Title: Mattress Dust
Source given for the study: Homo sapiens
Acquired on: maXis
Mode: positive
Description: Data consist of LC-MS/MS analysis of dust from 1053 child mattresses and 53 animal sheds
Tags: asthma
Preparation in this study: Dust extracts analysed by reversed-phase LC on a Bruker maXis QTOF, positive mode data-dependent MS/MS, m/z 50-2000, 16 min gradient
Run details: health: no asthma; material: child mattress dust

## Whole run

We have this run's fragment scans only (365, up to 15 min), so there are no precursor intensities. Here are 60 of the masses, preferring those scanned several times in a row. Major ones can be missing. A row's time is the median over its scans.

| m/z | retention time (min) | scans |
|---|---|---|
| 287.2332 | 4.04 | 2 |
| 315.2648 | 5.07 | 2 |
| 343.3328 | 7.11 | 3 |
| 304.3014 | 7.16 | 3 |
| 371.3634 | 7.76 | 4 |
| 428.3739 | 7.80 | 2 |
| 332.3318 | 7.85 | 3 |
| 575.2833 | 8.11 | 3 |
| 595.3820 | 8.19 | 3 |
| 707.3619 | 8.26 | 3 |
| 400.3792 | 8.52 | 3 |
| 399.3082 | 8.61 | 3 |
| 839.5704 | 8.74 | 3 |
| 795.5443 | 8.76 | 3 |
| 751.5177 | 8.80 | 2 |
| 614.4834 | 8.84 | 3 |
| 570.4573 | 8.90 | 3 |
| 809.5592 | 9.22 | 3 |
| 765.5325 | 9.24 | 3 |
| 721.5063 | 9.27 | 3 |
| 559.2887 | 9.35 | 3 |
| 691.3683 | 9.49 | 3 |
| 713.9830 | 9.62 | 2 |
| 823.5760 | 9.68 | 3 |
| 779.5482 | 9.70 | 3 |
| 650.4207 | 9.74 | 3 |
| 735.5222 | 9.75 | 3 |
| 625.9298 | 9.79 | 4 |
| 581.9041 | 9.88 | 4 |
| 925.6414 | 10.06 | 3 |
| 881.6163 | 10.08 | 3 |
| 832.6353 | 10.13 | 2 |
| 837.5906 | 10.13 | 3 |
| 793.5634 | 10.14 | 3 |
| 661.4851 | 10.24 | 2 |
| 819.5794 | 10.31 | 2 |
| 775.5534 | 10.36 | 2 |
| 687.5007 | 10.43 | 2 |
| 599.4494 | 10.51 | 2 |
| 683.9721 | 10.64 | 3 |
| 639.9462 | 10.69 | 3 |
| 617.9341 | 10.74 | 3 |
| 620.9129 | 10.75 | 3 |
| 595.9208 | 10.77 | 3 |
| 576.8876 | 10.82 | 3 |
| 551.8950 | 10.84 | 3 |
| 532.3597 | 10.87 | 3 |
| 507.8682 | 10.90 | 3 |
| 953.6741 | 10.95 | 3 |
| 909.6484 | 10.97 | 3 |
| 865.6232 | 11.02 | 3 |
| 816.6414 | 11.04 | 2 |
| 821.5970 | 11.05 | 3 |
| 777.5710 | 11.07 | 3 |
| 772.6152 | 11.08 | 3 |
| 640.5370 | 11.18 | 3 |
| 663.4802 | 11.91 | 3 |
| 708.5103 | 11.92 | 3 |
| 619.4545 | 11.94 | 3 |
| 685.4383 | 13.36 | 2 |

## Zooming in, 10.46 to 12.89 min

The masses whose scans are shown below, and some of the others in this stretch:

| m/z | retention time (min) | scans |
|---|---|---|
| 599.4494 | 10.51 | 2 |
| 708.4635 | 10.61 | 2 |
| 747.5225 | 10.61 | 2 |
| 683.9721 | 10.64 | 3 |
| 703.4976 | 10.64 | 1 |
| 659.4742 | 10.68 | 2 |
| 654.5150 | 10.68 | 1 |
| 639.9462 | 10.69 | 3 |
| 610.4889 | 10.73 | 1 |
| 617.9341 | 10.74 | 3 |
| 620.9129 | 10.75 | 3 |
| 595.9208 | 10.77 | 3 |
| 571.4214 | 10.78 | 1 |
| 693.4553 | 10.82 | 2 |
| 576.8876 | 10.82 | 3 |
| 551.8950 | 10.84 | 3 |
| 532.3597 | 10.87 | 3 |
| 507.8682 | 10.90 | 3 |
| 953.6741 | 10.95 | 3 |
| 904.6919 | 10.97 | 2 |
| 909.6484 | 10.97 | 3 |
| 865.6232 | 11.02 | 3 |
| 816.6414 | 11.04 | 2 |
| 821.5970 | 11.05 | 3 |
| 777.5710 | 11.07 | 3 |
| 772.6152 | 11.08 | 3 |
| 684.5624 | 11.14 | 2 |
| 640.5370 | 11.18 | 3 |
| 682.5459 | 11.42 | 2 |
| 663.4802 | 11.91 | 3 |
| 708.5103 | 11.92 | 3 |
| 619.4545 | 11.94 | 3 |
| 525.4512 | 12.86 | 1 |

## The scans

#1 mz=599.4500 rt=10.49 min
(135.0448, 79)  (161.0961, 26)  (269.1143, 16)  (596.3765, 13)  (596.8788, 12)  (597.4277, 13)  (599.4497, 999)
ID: Ion formula probably C32H64NaO8+. This ion alone may not settle the call.
Fragment ions: 599.4497 C32H64NaO8+ precursor | 161.0961 C11H13O+ | 135.0448 C8H7O2+

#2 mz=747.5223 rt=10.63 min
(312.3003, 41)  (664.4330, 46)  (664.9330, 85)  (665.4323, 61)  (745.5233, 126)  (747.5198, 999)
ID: Ion formula probably C38H76NaO12+. This scan alone may not settle the call.

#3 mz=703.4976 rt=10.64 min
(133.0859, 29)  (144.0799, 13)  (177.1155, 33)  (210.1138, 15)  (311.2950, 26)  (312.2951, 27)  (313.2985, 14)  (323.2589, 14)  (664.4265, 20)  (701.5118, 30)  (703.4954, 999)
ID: Ion formula probably C36H72NaO11+. This ion alone may not settle the call.

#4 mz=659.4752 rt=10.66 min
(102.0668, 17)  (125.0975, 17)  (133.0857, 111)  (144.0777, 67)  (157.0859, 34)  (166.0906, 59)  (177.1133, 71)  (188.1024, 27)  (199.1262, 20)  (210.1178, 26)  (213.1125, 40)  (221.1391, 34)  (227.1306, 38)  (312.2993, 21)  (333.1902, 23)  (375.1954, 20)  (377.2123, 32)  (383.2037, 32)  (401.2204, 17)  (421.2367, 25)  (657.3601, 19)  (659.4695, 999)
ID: Ion formula probably C34H68NaO10+. This scan alone may not settle the call.
Candidates for C34H68O10 [M+Na]+, with the chance of each: CCCCCCCCCCCCCCCCCC(=O)OCCOCCOCCOCCOCCOCCOCCOCCO: 0.31 | CC(C)CCCCCCCCCCCCCCC(=O)OCCOCCOCCOCCOCCOCCOCCOCCO: 0.07 | something else: 0.62
Fragment ions: 659.4695 C34H68NaO10+ precursor | 421.2367 C18H38NaO9+ | 375.1954 C16H32NaO8+ | 213.1125 C11H17O4+ | 157.0859 C8H13O3+ | 125.0975 C8H13O+

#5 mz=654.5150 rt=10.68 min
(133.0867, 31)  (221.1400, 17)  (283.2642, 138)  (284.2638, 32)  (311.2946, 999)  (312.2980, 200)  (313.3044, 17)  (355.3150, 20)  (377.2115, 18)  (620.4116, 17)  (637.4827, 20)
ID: Likely CCCCCCCCCCCCCCCCCC(=O)OCCOCCOCCOCCOCCOCCOCCOCCO or a close isomer (C34H68O10, [M+NH4]+). Likely class: Fatty Acyls.
Fragment ions: 311.2946 C20H39O2+ | 283.2642 C18H35O2+

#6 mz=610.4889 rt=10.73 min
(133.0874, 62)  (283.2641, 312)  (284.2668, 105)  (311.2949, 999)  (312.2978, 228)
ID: Tentatively CCCCCCCCCCCCCCCCCC(=O)OCCOCCOCCOCCOCCOCCOCCO or a related isomer (C32H64O9, [M+NH4]+). Likely class: Fatty Acyls.
Fragment ions: 311.2949 C20H39O2+ | 283.2641 C18H35O2+

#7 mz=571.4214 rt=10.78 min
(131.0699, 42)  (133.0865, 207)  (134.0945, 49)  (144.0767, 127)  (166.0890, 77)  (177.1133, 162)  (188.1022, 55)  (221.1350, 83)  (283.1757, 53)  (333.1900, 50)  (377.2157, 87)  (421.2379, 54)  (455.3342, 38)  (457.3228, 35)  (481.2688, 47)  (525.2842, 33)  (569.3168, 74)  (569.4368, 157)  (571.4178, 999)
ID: Likely formula C30H60O8 ([M+Na]+, ion C30H60NaO8+). This ion alone may not settle the call.
Fragment ions: 571.4178 C30H60NaO8+ precursor | 455.3342 C24H48NaO6+ | 283.1757 C12H27O7+ | 131.0699 C6H11O3+

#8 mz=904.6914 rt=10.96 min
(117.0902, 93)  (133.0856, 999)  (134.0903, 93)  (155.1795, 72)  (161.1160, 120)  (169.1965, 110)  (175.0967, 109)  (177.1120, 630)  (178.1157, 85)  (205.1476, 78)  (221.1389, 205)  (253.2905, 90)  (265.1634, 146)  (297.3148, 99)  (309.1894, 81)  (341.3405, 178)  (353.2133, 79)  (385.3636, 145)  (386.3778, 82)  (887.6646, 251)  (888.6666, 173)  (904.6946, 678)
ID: Tentatively CCCCCCCCCCCCCCCCCCOCCOCCOCCOCCOCCOCCOCCOCCOCCOCCOCCOCCOCCOCCO or a related isomer (C46H94O15, [M+NH4]+).
Candidates for C46H94O15 [M+NH4]+, with the chance of each: CCCCCCCCCCCCCCCCCCOCCOCCOCCOCCOCCOCCOCCOCCOCCOCCOCCOCCOCCOCCO: 0.35 | something else: 0.65
Fragment ions: 904.6946 C46H98NO15+ precursor | 888.6666 C45H94NO15+ loss of CH4 | 887.6646 C46H95O15+ loss of NH3 | 386.3778 C27H48N+ | 385.3636 C24H49O3+ | 341.3405 C22H45O2+ | 309.1894 C14H29O7+ | 297.3148 C20H41O+ | 265.1634 C12H25O6+ | 253.2905 C18H37+ | 221.1389 C10H21O5+ | 175.0967 C8H15O4+ | 169.1965 C12H25+ | 161.1160 C8H17O3+ | 155.1795 C11H23+ | 117.0902 C6H13O2+

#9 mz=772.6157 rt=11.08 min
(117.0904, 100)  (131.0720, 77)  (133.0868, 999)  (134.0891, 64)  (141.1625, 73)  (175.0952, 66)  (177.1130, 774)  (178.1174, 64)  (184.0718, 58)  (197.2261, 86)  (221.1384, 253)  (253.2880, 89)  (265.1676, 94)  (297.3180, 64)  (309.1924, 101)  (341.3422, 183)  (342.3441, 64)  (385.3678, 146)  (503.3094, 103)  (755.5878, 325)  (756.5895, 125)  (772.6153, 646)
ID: Likely formula C40H82O12 ([M+NH4]+, ion C40H86NO12+). Likely class: Organooxygen compounds.
Candidates for C40H82O12 [M+NH4]+, with the chance of each: CCCCCCCCCCCCCCCCCCOCCOCCOCCOCCOCCOCCOCCOCCOCCOCCOCCO: 0.45 | something else: 0.55
Fragment ions: 772.6153 C40H86NO12+ precursor | 755.5878 C40H83O12+ loss of NH3 | 503.3094 C22H47O12+ | 385.3678 C24H49O3+ | 341.3422 C22H45O2+ | 309.1924 C14H29O7+ | 297.3180 C20H41O+ | 253.2880 C18H37+ | 221.1384 C10H21O5+ | 197.2261 C14H29+ | 175.0952 C8H15O4+ | 141.1625 C10H21+ | 131.0720 C6H11O3+ | 117.0904 C6H13O2+

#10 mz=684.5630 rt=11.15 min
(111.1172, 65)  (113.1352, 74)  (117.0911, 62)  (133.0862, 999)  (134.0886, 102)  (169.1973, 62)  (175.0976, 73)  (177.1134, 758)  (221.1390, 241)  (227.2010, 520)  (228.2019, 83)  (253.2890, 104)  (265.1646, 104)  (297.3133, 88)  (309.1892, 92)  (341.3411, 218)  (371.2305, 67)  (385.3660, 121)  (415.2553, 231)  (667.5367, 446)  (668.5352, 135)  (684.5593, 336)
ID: Likely formula C36H74O10 ([M+NH4]+, ion C36H78NO10+). Likely class: Organooxygen compounds.
Candidates for C36H74O10 [M+NH4]+, with the chance of each: CCCCCCCCCCCCCCCCCCOCCOCCOCCOCCOCCOCCOCCOCCOCCO: 0.50 | something else: 0.50
Fragment ions: 684.5593 C36H78NO10+ precursor | 668.5352 C35H74NO10+ loss of CH4 | 667.5367 C36H75O10+ loss of NH3 | 415.2553 C18H39O10+ | 341.3411 C22H45O2+ | 309.1892 C14H29O7+ | 297.3133 C20H41O+ | 265.1646 C12H25O6+ | 253.2890 C18H37+ | 227.2010 C14H27O2+ | 175.0976 C8H15O4+ | 117.0911 C6H13O2+ | 111.1172 C8H15+

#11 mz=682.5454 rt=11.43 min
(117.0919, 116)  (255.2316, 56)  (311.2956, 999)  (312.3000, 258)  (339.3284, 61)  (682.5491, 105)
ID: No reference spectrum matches. Ranked ion formulas (unconfirmed): C43H72NO5+ 0.11.

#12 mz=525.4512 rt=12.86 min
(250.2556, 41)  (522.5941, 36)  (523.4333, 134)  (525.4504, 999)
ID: Ion formula probably C32H61O5+.

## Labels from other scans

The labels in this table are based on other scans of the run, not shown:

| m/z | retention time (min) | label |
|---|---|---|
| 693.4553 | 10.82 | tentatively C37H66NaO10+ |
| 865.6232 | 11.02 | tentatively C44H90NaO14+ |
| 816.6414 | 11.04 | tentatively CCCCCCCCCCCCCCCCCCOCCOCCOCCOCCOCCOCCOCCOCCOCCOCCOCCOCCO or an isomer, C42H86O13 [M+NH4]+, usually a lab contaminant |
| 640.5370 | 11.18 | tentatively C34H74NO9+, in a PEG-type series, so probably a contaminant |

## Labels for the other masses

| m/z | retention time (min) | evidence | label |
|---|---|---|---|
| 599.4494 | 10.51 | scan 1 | tentatively C32H64NaO8+ |
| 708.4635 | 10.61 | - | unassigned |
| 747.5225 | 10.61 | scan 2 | tentatively C38H76NaO12+ |
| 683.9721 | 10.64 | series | likely an ethoxylated polymer, one of a series with steps of C2H4O |
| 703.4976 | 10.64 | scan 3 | tentatively C36H72NaO11+ |
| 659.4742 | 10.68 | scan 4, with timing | probably [M+Na]+ of the molecule that gives 654.5150 (C34H68O10), usually a lab contaminant |
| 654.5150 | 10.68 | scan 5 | likely CCCCCCCCCCCCCCCCCC(=O)OCCOCCOCCOCCOCCOCCOCCOCCO or an isomer, C34H68O10 [M+NH4]+, usually a lab contaminant |
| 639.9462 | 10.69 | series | likely an ethoxylated polymer, one of a series with steps of C2H4O |
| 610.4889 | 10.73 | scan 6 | tentatively CCCCCCCCCCCCCCCCCC(=O)OCCOCCOCCOCCOCCOCCOCCO or an isomer, C32H64O9 [M+NH4]+, usually a lab contaminant |
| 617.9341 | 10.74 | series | likely an ethoxylated polymer, one of a series with steps of C2H4O |
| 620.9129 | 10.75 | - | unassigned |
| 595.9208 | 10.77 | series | likely an ethoxylated polymer, one of a series with steps of C2H4O |
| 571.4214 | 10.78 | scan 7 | probably C30H60O8 [M+Na]+ |
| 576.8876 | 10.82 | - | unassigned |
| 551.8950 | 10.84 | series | likely an ethoxylated polymer, one of a series with steps of C2H4O |
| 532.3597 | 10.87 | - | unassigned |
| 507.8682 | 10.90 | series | likely an ethoxylated polymer, one of a series with steps of C2H4O |
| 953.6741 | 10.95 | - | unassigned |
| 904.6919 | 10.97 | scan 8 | tentatively CCCCCCCCCCCCCCCCCCOCCOCCOCCOCCOCCOCCOCCOCCOCCOCCOCCOCCOCCOCCO or an isomer, C46H94O15 [M+NH4]+, usually a lab contaminant |
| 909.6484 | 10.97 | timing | probably [M+Na]+ of the molecule that gives 904.6919 (C46H94O15), usually a lab contaminant |
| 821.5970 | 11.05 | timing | probably [M+Na]+ of the molecule that gives 816.6414 (C42H86O13), usually a lab contaminant |
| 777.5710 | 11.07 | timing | probably [M+Na]+ of the molecule that gives 772.6152 (C40H82O12), in a PEG-type series, so probably a contaminant |
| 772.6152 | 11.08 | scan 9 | probably C40H82O12 [M+NH4]+, in a PEG-type series, so probably a contaminant |
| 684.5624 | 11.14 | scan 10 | probably C36H74O10 [M+NH4]+, in a PEG-type series, so probably a contaminant |
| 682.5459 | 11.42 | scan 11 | unassigned |
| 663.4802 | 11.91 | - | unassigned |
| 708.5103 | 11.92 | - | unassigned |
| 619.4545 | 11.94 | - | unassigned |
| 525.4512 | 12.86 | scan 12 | tentatively C32H61O5+ |

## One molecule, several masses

- At 10.68 min, 2 masses probably come from one molecule, likely CCCCCCCCCCCCCCCCCC(=O)OCCOCCOCCOCCOCCOCCOCCOCCO or an isomer (C34H68O10), usually a lab contaminant: 654.5150 [M+NH4]+ and 659.4742 [M+Na]+.
- At 10.97 min, 2 masses probably come from one molecule, tentatively CCCCCCCCCCCCCCCCCCOCCOCCOCCOCCOCCOCCOCCOCCOCCOCCOCCOCCOCCOCCO or an isomer (C46H94O15), usually a lab contaminant: 904.6919 [M+NH4]+ and 909.6484 [M+Na]+.
- At 11.04 min, 2 masses probably come from one molecule, tentatively CCCCCCCCCCCCCCCCCCOCCOCCOCCOCCOCCOCCOCCOCCOCCOCCOCCOCCO or an isomer (C42H86O13), usually a lab contaminant: 816.6414 [M+NH4]+ and 821.5970 [M+Na]+.
- At 11.08 min, 2 masses probably come from one molecule, C40H82O12, in a PEG-type series, so probably a contaminant: 772.6152 [M+NH4]+ and 777.5710 [M+Na]+.